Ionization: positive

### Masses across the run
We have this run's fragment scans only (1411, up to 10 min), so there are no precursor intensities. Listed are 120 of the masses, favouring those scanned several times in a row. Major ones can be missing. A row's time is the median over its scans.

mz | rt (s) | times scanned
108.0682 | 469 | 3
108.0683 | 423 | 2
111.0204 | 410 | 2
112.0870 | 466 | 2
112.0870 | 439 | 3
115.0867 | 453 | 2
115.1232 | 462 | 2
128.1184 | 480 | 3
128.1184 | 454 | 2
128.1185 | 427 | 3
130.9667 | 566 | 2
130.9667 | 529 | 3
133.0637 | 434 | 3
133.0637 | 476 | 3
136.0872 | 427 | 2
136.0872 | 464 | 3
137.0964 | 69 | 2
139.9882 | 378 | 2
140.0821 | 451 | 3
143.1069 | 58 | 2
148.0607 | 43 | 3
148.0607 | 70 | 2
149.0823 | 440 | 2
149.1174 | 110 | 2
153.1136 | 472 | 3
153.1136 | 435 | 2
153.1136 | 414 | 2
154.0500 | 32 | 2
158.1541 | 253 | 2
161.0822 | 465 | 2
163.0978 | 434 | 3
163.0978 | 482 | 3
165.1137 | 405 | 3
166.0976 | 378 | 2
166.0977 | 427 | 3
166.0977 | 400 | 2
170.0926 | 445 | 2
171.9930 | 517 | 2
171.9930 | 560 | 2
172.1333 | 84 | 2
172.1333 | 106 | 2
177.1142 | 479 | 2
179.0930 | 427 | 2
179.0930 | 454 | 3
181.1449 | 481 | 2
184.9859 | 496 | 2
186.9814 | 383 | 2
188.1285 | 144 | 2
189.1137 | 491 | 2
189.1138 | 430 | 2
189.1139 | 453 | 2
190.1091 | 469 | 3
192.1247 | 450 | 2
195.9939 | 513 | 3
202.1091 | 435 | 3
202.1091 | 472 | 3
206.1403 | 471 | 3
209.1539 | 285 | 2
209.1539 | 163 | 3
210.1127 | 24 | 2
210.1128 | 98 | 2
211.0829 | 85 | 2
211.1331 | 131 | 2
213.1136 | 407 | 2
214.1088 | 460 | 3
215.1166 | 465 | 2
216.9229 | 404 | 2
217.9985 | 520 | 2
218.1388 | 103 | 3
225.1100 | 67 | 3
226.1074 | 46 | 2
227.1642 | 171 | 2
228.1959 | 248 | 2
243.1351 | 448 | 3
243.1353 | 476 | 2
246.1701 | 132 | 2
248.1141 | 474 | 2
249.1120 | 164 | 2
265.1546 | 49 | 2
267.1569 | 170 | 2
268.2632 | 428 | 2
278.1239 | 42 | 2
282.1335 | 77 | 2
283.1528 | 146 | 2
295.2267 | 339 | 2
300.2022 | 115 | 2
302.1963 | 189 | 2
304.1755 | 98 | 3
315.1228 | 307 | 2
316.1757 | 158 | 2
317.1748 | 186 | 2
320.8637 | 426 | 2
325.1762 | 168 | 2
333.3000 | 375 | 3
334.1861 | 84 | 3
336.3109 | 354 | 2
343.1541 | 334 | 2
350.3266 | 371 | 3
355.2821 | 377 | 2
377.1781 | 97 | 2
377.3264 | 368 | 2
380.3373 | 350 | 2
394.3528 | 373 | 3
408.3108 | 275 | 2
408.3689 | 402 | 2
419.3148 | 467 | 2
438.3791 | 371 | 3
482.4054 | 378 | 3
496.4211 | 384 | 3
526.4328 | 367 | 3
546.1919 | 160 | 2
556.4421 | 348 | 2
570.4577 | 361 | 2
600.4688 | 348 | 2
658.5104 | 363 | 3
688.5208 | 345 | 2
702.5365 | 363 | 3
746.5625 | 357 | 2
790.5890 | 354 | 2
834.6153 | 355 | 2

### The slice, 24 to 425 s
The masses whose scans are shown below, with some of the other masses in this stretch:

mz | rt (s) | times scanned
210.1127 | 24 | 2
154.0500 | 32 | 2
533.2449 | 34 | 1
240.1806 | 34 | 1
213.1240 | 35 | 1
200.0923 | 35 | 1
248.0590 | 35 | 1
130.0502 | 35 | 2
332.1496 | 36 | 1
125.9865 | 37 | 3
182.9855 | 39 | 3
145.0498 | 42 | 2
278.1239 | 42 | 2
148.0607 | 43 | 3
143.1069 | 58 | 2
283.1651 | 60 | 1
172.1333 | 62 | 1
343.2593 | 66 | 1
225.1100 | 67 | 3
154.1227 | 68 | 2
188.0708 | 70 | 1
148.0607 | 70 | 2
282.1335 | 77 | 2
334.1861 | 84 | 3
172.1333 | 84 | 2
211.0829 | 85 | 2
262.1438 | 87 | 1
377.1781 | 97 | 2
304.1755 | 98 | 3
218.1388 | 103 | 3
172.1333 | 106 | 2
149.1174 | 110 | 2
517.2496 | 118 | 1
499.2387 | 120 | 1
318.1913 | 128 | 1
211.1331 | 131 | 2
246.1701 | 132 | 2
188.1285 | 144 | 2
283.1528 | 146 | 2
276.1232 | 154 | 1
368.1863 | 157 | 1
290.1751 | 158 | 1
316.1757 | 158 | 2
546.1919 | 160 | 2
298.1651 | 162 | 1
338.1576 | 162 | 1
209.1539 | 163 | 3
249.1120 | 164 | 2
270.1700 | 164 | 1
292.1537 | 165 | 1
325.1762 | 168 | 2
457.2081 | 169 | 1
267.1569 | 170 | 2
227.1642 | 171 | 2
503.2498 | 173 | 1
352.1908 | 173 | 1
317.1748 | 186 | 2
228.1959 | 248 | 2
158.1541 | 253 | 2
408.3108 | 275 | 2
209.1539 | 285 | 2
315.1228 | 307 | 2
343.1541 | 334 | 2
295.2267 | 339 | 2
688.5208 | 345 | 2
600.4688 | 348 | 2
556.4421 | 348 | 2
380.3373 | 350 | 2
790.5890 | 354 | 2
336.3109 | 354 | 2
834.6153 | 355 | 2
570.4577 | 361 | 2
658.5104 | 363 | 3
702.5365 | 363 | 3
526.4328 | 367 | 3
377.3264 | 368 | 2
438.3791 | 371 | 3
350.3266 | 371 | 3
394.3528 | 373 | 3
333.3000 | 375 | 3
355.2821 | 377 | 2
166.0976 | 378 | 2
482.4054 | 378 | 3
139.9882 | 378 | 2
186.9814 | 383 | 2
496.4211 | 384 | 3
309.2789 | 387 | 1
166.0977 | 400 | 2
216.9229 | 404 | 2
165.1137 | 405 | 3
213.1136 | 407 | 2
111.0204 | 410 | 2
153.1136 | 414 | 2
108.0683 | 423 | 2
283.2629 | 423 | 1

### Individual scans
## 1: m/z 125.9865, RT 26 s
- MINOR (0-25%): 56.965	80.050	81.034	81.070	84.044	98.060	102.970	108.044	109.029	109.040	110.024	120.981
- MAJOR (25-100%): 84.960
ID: Likely calcium adduct ion: CaC3H4NO2+. (p = 0.65)

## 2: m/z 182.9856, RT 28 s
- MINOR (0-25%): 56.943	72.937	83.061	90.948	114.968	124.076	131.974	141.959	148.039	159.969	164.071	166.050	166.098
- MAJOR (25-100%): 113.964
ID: Reads as inorganic or metal-containing ion. (p = 0.80)

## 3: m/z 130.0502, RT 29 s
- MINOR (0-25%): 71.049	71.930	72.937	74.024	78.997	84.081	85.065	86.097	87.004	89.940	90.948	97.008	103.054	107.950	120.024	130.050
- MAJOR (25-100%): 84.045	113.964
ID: Likely formula C5H7NO3 ([M+H]+, ion C5H8NO3+). Much of the strong signal is not assigned to this ion.

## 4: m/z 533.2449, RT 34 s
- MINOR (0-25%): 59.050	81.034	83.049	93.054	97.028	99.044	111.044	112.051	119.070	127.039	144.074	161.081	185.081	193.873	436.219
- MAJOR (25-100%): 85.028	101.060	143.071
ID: Fragments with one fitting formula: 161.081 C7H13O4+, 143.071 C7H11O3+, 127.039 C6H7O3+, 119.070 C5H11O3+, 112.051 C4H6N3O+, 111.044 C6H7O2+, 101.060 C5H9O2+, 99.044 C5H7O2+, 97.028 C5H5O2+, 93.054 C3H9O3+, 85.028 C4H5O2+, 83.049 C5H7O+, 81.034 C5H5O+, 59.050 C3H7O+. Tentative formulas, best first: C22H37N4O11+ 0.09.

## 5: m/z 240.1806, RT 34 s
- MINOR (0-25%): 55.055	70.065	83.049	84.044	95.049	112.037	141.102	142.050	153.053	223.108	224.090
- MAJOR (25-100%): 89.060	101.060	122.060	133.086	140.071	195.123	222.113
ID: Ion formula probably C10H26NO5+. (p = 0.60).
Peak formulas, by exact mass:
  55.055 C4H7+
  83.049 C5H7O+
  89.060 C4H9O2+
  95.049 C6H7O+
  101.060 C5H9O2+
  195.123 C8H19O5+
Candidates for C10H22O5 [M+NH4]+, with the chance of each:
  3,6,9,12-Tetraoxatetradecan-1-ol, CCOCCOCCOCCOCCO, p=0.11
  not listed, p=0.89

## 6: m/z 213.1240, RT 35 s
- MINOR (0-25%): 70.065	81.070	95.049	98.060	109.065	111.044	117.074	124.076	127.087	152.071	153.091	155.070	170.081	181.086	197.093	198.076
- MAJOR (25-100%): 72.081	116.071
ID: Ion formula probably C10H17N2O3+. (p = 0.86). Likely class: Carboxylic acids and derivatives.
Peak formulas, by exact mass:
  70.065 C4H8N+
  72.081 C4H10N+
  81.070 C6H9+
  95.049 C6H7O+
  98.060 C5H8NO+
  109.065 C7H9O+
  111.044 C6H7O2+
  116.071 C5H10NO2+
  124.076 C7H10NO+
  127.087 C6H11N2O+
  152.071 C8H10NO2+
  153.091 C9H13O2+
  155.070 C8H11O3+
  170.081 C8H12NO3+
  197.093 C9H13N2O3+

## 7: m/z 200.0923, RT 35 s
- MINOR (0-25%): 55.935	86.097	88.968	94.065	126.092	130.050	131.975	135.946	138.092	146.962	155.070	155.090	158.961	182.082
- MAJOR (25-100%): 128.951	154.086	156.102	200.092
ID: Ion formula probably C9H14NO4+. (p = 0.88). Likely class: Carboxylic acids and derivatives.
Peak formulas, by exact mass:
  86.097 C5H12N+
  94.065 C6H8N+
  126.092 C7H12NO+
  130.050 C5H8NO3+
  138.092 C8H12NO+
  154.086 C8H12NO2+
  155.070 C8H11O3+
  156.102 C8H14NO2+
  182.082 C9H12NO3+
  200.092 C9H14NO4+ (precursor)

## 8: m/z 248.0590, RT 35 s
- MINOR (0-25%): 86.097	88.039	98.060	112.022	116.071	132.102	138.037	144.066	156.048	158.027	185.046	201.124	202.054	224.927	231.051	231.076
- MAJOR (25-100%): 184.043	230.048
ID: Likely formula C9H13NO5S ([M+H]+, ion C9H14NO5S+). (p = 0.89). Likely class: Carboxylic acids and derivatives.
Peak formulas, by exact mass:
  86.097 C5H12N+
  88.039 C3H6NO2+
  112.022 C5H6NS+
  116.071 C5H10NO2+
  132.102 C6H14NO2+
  138.037 C7H8NS+
  144.066 C6H10NO3+
  158.027 C6H8NO2S+
  184.043 C8H10NO2S+
  202.054 C8H12NO3S+
  230.048 C9H12NO4S+
Candidates for C9H13NO5S [M+H]+, with the chance of each:
  CSCCC(NC(=O)C=CC(=O)O)C(=O)O, p=0.33
  C=C(C(=O)O)C(=O)NC(CCSC)C(=O)O (in silico), p=0.04
  not listed, p=0.63

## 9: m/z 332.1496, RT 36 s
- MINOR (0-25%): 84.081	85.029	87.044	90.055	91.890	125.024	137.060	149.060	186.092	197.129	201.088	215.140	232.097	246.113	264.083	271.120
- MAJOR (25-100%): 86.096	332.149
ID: Ion formula probably C18H22NO5+. (p = 0.79).
Peak formulas, by exact mass:
  84.081 C5H10N+
  85.029 C4H5O2+
  86.096 C5H12N+
  87.044 C4H7O2+
  90.055 C3H8NO2+
  125.024 C6H5O3+
  137.060 C8H9O2+
  149.060 C9H9O2+
  186.092 C12H12NO+
  232.097 C13H14NO3+
  246.113 C14H16NO3+
  271.120 C16H17NO3+•
  332.149 C18H22NO5+ (precursor)

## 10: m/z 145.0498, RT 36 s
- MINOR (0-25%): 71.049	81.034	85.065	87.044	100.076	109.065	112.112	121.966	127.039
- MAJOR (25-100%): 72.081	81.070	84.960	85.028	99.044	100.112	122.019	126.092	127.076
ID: Ion formula probably C6H9O4+. Much of the strong signal is not assigned to this ion.

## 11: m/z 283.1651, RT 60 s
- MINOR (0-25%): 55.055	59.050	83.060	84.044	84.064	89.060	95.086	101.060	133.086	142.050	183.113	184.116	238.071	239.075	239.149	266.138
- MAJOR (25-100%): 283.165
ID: Ion formula probably C14H23N2O4+. This ion alone may not settle the call. (p = 0.83).
Peak formulas, by exact mass:
  55.055 C4H7+
  59.050 C3H7O+
  83.060 C4H7N2+
  101.060 C5H9O2+
  142.050 C6H8NO3+
  183.113 C9H15N2O2+
  283.165 C14H23N2O4+ (precursor)

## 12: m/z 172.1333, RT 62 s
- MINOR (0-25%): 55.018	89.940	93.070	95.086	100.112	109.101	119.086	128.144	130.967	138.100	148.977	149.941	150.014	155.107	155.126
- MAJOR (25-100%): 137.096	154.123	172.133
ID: [M+H]+ of C9H17NO2. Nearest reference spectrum gabapentin, NCC1(CC(=O)O)CCCCC1; the fit is partial, so an isomer is as likely. Compound class: Organic acids and derivatives / Carboxylic acids and derivatives.
Peak formulas, by exact mass:
  55.018 C3H3O+
  93.070 C7H9+
  95.086 C7H11+
  109.101 C8H13+
  119.086 C9H11+
  137.096 C9H13O+
  154.123 C9H16NO+
  155.107 C9H15O2+
  172.133 C9H18NO2+ (precursor)

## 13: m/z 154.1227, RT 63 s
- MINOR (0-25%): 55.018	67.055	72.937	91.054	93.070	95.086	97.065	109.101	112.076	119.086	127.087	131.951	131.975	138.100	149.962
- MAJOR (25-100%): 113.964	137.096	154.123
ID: Ion formula C9H16NO+; adduct and structure open. (p = 1.00).
Peak formulas, by exact mass:
  55.018 C3H3O+
  67.055 C5H7+
  91.054 C7H7+
  93.070 C7H9+
  95.086 C7H11+
  97.065 C6H9O+
  109.101 C8H13+
  112.076 C6H10NO+
  119.086 C9H11+
  137.096 C9H13O+
  154.123 C9H16NO+ (precursor)

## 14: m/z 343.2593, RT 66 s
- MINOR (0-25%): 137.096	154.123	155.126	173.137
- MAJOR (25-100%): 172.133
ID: Appears at about the same time as scan 12, and the two masses fit one molecule, C9H17NO2, as [M+H]+ there and [2M+H]+ here. The ion is then C18H35N2O4+.
Peak formulas, by exact mass:
  137.096 C9H13O+
  154.123 C9H16NO+
  172.133 C9H18NO2+

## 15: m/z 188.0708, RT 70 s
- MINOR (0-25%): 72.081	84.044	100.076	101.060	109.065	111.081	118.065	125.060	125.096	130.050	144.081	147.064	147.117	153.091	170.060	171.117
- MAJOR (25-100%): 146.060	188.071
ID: Ion formula C11H10NO2+; adduct and structure open. (p = 1.00).
Peak formulas, by exact mass:
  84.044 C4H6NO+
  118.065 C8H8N+
  144.081 C10H10N+
  146.060 C9H8NO+
  170.060 C11H8NO+
  188.071 C11H10NO2+ (precursor)

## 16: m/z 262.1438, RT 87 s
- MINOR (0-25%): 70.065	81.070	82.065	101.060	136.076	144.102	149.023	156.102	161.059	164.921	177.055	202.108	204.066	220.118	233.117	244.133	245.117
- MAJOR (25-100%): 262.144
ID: Likely formula C15H19NO3 ([M+H]+, ion C15H20NO3+). (p = 0.94).
Peak formulas, by exact mass:
  70.065 C4H8N+
  81.070 C6H9+
  82.065 C5H8N+
  101.060 C5H9O2+
  136.076 C8H10NO+
  144.102 C7H14NO2+
  149.023 C8H5O3+
  156.102 C8H14NO2+
  161.059 C10H9O2+
  177.055 C10H9O3+
  204.066 C11H10NO3+
  233.117 C14H17O3+
  244.133 C15H18NO2+
  245.117 C15H17O3+
  262.144 C15H20NO3+ (precursor)

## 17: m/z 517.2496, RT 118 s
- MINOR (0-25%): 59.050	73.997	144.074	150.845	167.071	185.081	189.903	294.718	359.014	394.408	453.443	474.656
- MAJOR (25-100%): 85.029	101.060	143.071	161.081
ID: Ion formula probably C21H41O14+. This ion alone may not settle the call. (p = 0.89).
Peak formulas, by exact mass:
  59.050 C3H7O+
  85.029 C4H5O2+
  101.060 C5H9O2+
  143.071 C7H11O3+
  161.081 C7H13O4+
  167.071 C9H11O3+
  185.081 C9H13O4+

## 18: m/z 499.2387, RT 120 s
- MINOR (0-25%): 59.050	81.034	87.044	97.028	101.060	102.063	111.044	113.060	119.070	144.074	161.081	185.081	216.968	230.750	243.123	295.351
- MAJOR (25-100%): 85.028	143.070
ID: Ion formula C21H39O13+; adduct and structure open. (p = 0.94).
Peak formulas, by exact mass:
  59.050 C3H7O+
  81.034 C5H5O+
  85.028 C4H5O2+
  87.044 C4H7O2+
  97.028 C5H5O2+
  101.060 C5H9O2+
  111.044 C6H7O2+
  143.070 C7H11O3+
  161.081 C7H13O4+
  185.081 C9H13O4+
  243.123 C12H19O5+

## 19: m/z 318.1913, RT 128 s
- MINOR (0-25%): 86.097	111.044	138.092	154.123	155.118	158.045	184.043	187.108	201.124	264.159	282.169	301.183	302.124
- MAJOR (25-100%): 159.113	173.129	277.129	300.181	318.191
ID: Ion formula C15H28NO6+; adduct and structure open. A better scan would help confirm this.

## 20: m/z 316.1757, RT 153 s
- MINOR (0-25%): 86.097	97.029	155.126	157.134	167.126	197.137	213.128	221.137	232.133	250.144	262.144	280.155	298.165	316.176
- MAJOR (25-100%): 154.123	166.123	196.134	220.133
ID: Likely formula C15H25NO6 ([M+H]+, ion C15H26NO6+). (p = 0.86).
Peak formulas, by exact mass:
  86.097 C5H12N+
  97.029 C5H5O2+
  154.123 C9H16NO+
  166.123 C10H16NO+
  196.134 C11H18NO2+
  220.133 C13H18NO2+
  250.144 C14H20NO3+
  262.144 C15H20NO3+
  280.155 C15H22NO4+
  298.165 C15H24NO5+
  316.176 C15H26NO6+ (precursor)

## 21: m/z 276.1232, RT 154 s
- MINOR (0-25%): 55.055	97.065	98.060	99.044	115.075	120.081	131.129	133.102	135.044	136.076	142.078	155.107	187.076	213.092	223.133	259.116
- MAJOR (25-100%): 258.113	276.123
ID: Likely formula C15H17NO4 ([M+H]+, ion C15H18NO4+). (p = 0.84).
Peak formulas, by exact mass:
  55.055 C4H7+
  97.065 C6H9O+
  98.060 C5H8NO+
  99.044 C5H7O2+
  115.075 C6H11O2+
  120.081 C8H10N+
  133.102 C10H13+
  135.044 C8H7O2+
  136.076 C8H10NO+
  155.107 C9H15O2+
  187.076 C12H11O2+
  213.092 C14H13O2+
  258.113 C15H16NO3+
  276.123 C15H18NO4+ (precursor)

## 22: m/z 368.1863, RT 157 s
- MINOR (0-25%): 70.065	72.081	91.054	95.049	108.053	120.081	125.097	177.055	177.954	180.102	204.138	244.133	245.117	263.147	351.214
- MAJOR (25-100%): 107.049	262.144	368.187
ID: Likely formula C22H25NO4 ([M+H]+, ion C22H26NO4+). (p = 0.85).
Peak formulas, by exact mass:
  70.065 C4H8N+
  72.081 C4H10N+
  91.054 C7H7+
  107.049 C7H7O+
  177.055 C10H9O3+
  180.102 C10H14NO2+
  244.133 C15H18NO2+
  245.117 C15H17O3+
  262.144 C15H20NO3+
  368.187 C22H26NO4+ (precursor)

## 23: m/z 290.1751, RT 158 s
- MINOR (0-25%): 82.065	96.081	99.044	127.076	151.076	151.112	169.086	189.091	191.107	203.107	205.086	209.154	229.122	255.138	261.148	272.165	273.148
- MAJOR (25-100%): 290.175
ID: Ion formula C17H24NO3+; adduct and structure open. (p = 1.00).
Peak formulas, by exact mass:
  82.065 C5H8N+
  96.081 C6H10N+
  99.044 C5H7O2+
  127.076 C7H11O2+
  151.076 C9H11O2+
  151.112 C10H15O+
  169.086 C9H13O3+
  189.091 C12H13O2+
  191.107 C12H15O2+
  203.107 C13H15O2+
  205.086 C12H13O3+
  209.154 C13H21O2+
  229.122 C15H17O2+
  255.138 C17H19O2+
  261.148 C16H21O3+
  272.165 C17H22NO2+
  273.148 C17H21O3+
  290.175 C17H24NO3+ (precursor)

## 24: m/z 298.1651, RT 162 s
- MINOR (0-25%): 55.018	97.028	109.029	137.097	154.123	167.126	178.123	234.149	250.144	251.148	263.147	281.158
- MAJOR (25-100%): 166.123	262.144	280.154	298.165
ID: Comes out with scan 20, and together they fit one molecule, C15H25NO6, as [M+H]+ there and [M+H-H2O]+ here. So this ion is probably C15H24NO5+.
Peak formulas, by exact mass:
  97.028 C5H5O2+
  109.029 C6H5O2+
  154.123 C9H16NO+
  166.123 C10H16NO+
  250.144 C14H20NO3+
  262.144 C15H20NO3+
  280.154 C15H22NO4+
  298.165 C15H24NO5+ (precursor)

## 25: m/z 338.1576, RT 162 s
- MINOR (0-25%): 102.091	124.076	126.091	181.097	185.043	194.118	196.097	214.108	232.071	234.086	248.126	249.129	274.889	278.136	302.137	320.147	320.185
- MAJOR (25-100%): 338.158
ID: Comes out with scan 20, and the two masses fit one molecule, C15H25NO6, as [M+H]+ there and [M+Na]+ here. The ion is then C15H25NNaO6+.
Peak formulas, by exact mass:
  102.091 C5H12NO+
  124.076 C7H10NO+
  126.091 C7H12NO+
  185.043 C6H10NaO5+
  194.118 C11H16NO2+
  196.097 C10H14NO3+
  214.108 C10H16NO4+
  248.126 C12H19NNaO3+
  278.136 C13H21NNaO4+
  320.147 C15H23NNaO5+
  338.158 C15H25NNaO6+ (precursor)

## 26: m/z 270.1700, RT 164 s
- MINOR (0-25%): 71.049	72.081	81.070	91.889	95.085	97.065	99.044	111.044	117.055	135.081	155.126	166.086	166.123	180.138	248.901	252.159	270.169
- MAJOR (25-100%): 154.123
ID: Likely formula C14H23NO4 ([M+H]+, ion C14H24NO4+). (p = 0.73).
Peak formulas, by exact mass:
  97.065 C6H9O+
  99.044 C5H7O2+
  117.055 C5H9O3+
  154.123 C9H16NO+
  180.138 C11H18NO+
  270.169 C14H24NO4+ (precursor)

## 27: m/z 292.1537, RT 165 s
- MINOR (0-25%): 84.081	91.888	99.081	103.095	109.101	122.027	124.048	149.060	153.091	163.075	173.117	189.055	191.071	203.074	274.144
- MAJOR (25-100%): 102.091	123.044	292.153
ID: Ion formula C16H22NO4+; adduct and structure open. (p = 0.99).
Peak formulas, by exact mass:
  84.081 C5H10N+
  99.081 C6H11O+
  102.091 C5H12NO+
  109.101 C8H13+
  123.044 C7H7O2+
  149.060 C9H9O2+
  153.091 C9H13O2+
  163.075 C10H11O2+
  189.055 C11H9O3+
  191.071 C11H11O3+
  274.144 C16H20NO3+
  292.153 C16H22NO4+ (precursor)

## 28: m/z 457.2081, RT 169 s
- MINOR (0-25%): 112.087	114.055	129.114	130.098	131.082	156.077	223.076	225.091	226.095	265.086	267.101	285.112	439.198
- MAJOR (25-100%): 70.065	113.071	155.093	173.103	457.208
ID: Ion formula probably C23H29N4O6+. This ion alone may not settle the call. (p = 0.75).
Peak formulas, by exact mass:
  70.065 C4H8N+
  112.087 C5H10N3+
  113.071 C5H9N2O+
  114.055 C5H8NO2+
  129.114 C5H13N4+
  130.098 C5H12N3O+
  131.082 C5H11N2O2+
  155.093 C6H11N4O+
  156.077 C6H10N3O2+
  173.103 C6H13N4O2+
  223.076 C15H11O2+
  225.091 C15H13O2+
  265.086 C17H13O3+
  267.101 C17H15O3+
  285.112 C17H17O4+
  439.198 C23H27N4O5+
  457.208 C23H29N4O6+ (precursor)

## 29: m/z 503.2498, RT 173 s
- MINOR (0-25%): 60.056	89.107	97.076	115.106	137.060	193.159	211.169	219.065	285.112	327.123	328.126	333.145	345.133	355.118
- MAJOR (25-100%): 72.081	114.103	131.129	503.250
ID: Likely formula C25H34N4O7 ([M+H]+, ion C25H35N4O7+). (p = 0.95).
Peak formulas, by exact mass:
  72.081 C4H10N+
  97.076 C5H9N2+
  114.103 C5H12N3+
  131.129 C5H15N4+
  137.060 C8H9O2+
  219.065 C12H11O4+
  285.112 C17H17O4+
  327.123 C19H19O5+
  345.133 C19H21O6+
  355.118 C20H19O6+
  503.250 C25H35N4O7+ (precursor)

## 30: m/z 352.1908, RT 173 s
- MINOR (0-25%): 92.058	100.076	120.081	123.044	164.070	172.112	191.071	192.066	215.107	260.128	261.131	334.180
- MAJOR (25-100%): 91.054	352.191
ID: Ion formula C22H26NO3+; adduct and structure open. (p = 1.00). Likely class: Piperidines.
Peak formulas, by exact mass:
  91.054 C7H7+
  100.076 C5H10NO+
  123.044 C7H7O2+
  215.107 C14H15O2+
  260.128 C15H18NO3+
  334.180 C22H24NO2+
  352.191 C22H26NO3+ (precursor)

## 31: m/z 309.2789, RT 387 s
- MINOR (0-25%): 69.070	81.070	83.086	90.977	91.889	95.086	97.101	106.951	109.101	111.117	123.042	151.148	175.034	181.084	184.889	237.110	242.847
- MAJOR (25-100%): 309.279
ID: Ion formula probably C20H37O2+. This ion alone may not settle the call.

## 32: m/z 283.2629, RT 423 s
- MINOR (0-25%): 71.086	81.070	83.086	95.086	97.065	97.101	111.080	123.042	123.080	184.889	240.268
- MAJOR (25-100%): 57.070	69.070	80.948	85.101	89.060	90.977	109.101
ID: Ion formula C18H35O2+; adduct and structure open. (p = 0.99).
Peak formulas, by exact mass:
  57.070 C4H9+
  69.070 C5H9+
  71.086 C5H11+
  81.070 C6H9+
  83.086 C6H11+
  85.101 C6H13+
  95.086 C7H11+
  97.065 C6H9O+
  97.101 C7H13+
  109.101 C8H13+
  111.080 C7H11O+
  123.080 C8H11O+

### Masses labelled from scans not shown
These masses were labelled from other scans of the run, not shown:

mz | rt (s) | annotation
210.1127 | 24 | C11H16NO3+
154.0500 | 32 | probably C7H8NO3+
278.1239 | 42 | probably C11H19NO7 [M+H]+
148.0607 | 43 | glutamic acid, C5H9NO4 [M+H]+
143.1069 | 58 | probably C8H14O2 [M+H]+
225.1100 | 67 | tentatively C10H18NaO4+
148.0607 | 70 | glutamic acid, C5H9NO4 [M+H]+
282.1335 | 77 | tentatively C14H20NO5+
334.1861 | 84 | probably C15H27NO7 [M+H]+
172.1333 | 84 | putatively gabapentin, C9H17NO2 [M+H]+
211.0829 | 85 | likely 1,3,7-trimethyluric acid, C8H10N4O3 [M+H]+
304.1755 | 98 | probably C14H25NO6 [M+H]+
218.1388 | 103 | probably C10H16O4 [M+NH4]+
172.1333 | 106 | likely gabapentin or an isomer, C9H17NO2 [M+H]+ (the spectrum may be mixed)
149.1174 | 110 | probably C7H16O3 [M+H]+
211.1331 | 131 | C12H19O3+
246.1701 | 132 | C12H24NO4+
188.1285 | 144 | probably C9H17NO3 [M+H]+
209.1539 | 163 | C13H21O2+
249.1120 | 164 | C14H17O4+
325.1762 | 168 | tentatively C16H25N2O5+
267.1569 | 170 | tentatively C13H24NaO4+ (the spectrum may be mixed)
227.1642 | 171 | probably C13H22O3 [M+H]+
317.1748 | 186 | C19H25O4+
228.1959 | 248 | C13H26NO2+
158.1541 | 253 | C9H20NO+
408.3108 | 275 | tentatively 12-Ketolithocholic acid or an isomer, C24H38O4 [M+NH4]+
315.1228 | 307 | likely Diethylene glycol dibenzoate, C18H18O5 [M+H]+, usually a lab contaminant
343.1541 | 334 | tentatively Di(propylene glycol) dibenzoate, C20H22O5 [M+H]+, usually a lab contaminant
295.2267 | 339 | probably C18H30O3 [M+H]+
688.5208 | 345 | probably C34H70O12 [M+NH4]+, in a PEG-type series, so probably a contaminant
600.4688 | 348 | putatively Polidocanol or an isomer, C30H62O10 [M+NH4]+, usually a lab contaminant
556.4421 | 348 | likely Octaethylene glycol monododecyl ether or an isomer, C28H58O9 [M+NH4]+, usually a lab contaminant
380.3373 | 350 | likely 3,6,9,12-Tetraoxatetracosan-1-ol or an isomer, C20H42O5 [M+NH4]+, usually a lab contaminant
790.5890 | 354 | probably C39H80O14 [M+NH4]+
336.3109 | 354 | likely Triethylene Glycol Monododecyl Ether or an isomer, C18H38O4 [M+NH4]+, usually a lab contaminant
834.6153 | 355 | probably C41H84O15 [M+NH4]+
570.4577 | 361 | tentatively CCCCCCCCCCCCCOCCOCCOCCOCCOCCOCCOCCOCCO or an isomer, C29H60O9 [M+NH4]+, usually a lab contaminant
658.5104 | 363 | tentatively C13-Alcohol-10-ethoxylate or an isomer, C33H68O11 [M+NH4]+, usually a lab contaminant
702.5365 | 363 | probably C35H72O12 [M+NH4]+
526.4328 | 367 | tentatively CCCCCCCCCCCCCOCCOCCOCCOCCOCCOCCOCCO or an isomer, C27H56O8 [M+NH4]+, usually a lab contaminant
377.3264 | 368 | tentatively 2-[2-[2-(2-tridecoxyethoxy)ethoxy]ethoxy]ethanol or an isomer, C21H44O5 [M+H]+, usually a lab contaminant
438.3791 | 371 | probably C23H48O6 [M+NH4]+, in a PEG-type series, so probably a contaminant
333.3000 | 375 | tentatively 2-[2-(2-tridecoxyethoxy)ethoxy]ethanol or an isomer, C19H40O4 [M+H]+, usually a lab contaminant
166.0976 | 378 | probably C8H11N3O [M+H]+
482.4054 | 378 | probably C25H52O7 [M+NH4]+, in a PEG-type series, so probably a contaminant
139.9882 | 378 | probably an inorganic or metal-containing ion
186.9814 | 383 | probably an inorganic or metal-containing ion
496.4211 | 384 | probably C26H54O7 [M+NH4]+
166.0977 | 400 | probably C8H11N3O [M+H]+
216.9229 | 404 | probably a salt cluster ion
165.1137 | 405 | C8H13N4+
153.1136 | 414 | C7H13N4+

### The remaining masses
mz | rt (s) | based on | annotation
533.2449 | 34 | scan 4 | not assigned
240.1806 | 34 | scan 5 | tentatively C10H26NO5+
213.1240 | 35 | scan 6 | tentatively C10H17N2O3+
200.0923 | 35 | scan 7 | tentatively C9H14NO4+
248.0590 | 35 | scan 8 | probably C9H13NO5S [M+H]+
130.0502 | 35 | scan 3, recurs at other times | probably C5H7NO3 [M+H]+ (the spectrum may be mixed) (perhaps background, or a peak's tail)
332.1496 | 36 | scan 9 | tentatively C18H22NO5+
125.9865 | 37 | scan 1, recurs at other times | probably a calcium adduct ion (perhaps background, or a peak's tail)
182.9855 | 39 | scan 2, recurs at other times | probably an inorganic or metal-containing ion (perhaps background, or a peak's tail)
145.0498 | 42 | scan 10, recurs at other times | tentatively C6H9O4+ (the spectrum may be mixed) (perhaps background, or a peak's tail)
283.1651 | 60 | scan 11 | tentatively C14H23N2O4+
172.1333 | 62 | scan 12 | tentatively gabapentin or an isomer, C9H17NO2 [M+H]+
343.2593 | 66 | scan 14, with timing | probably [2M+H]+ of the molecule that gives 172.1333 (tentatively gabapentin or an isomer)
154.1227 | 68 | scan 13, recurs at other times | C9H16NO+ (perhaps background, or a peak's tail)
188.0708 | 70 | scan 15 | C11H10NO2+
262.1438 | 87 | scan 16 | probably C15H19NO3 [M+H]+
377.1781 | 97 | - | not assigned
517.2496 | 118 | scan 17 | tentatively C21H41O14+
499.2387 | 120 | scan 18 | C21H39O13+
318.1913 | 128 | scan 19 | probably C15H28NO6+
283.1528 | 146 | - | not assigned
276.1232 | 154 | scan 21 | probably C15H17NO4 [M+H]+
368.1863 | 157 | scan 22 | probably C22H25NO4 [M+H]+
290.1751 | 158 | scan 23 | C17H24NO3+
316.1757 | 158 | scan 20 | probably C15H25NO6 [M+H]+
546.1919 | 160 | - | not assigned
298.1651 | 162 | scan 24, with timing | probably [M+H-H2O]+ of the molecule that gives 316.1757 (C15H25NO6)
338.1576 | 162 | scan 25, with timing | probably [M+Na]+ of the molecule that gives 316.1757 (C15H25NO6)
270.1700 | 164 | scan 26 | probably C14H23NO4 [M+H]+
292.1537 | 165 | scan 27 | C16H22NO4+
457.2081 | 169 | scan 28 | tentatively C23H29N4O6+
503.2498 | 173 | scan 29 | probably C25H34N4O7 [M+H]+
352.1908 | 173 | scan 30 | C22H26NO3+
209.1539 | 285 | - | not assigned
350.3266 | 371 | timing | probably [M+NH4]+ of the molecule that gives 333.3000 (tentatively 2-[2-(2-tridecoxyethoxy)ethoxy]ethanol or an isomer), usually a lab contaminant
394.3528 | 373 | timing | probably [M+NH4]+ of the molecule that gives 377.3264 (C21H44O5), usually a lab contaminant
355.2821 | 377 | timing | probably [M+Na]+ of the molecule that gives 333.3000 (tentatively 2-[2-(2-tridecoxyethoxy)ethoxy]ethanol or an isomer), usually a lab contaminant
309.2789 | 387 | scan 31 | tentatively C20H37O2+
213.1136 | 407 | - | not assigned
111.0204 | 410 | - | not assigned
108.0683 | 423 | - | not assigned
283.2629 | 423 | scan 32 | C18H35O2+

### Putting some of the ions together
- At 62 s, 2 masses probably come from one molecule, tentatively gabapentin or an isomer (C9H17NO2): 172.1333 [M+H]+ and 343.2593 [2M+H]+.
- At 158 s, 3 masses probably come from one molecule, C15H25NO6: 316.1757 [M+H]+, 338.1576 [M+Na]+ and 298.1651 [M+H-H2O]+.
- At 368 s, 2 masses probably come from one molecule, tentatively 2-[2-[2-(2-tridecoxyethoxy)ethoxy]ethoxy]ethanol or an isomer (C21H44O5), usually a lab contaminant: 377.3264 [M+H]+ and 394.3528 [M+NH4]+.
- At 375 s, 3 masses probably come from one molecule, tentatively 2-[2-(2-tridecoxyethoxy)ethoxy]ethanol or an isomer (C19H40O4), usually a lab contaminant: 333.3000 [M+H]+, 355.2821 [M+Na]+ and 350.3266 [M+NH4]+.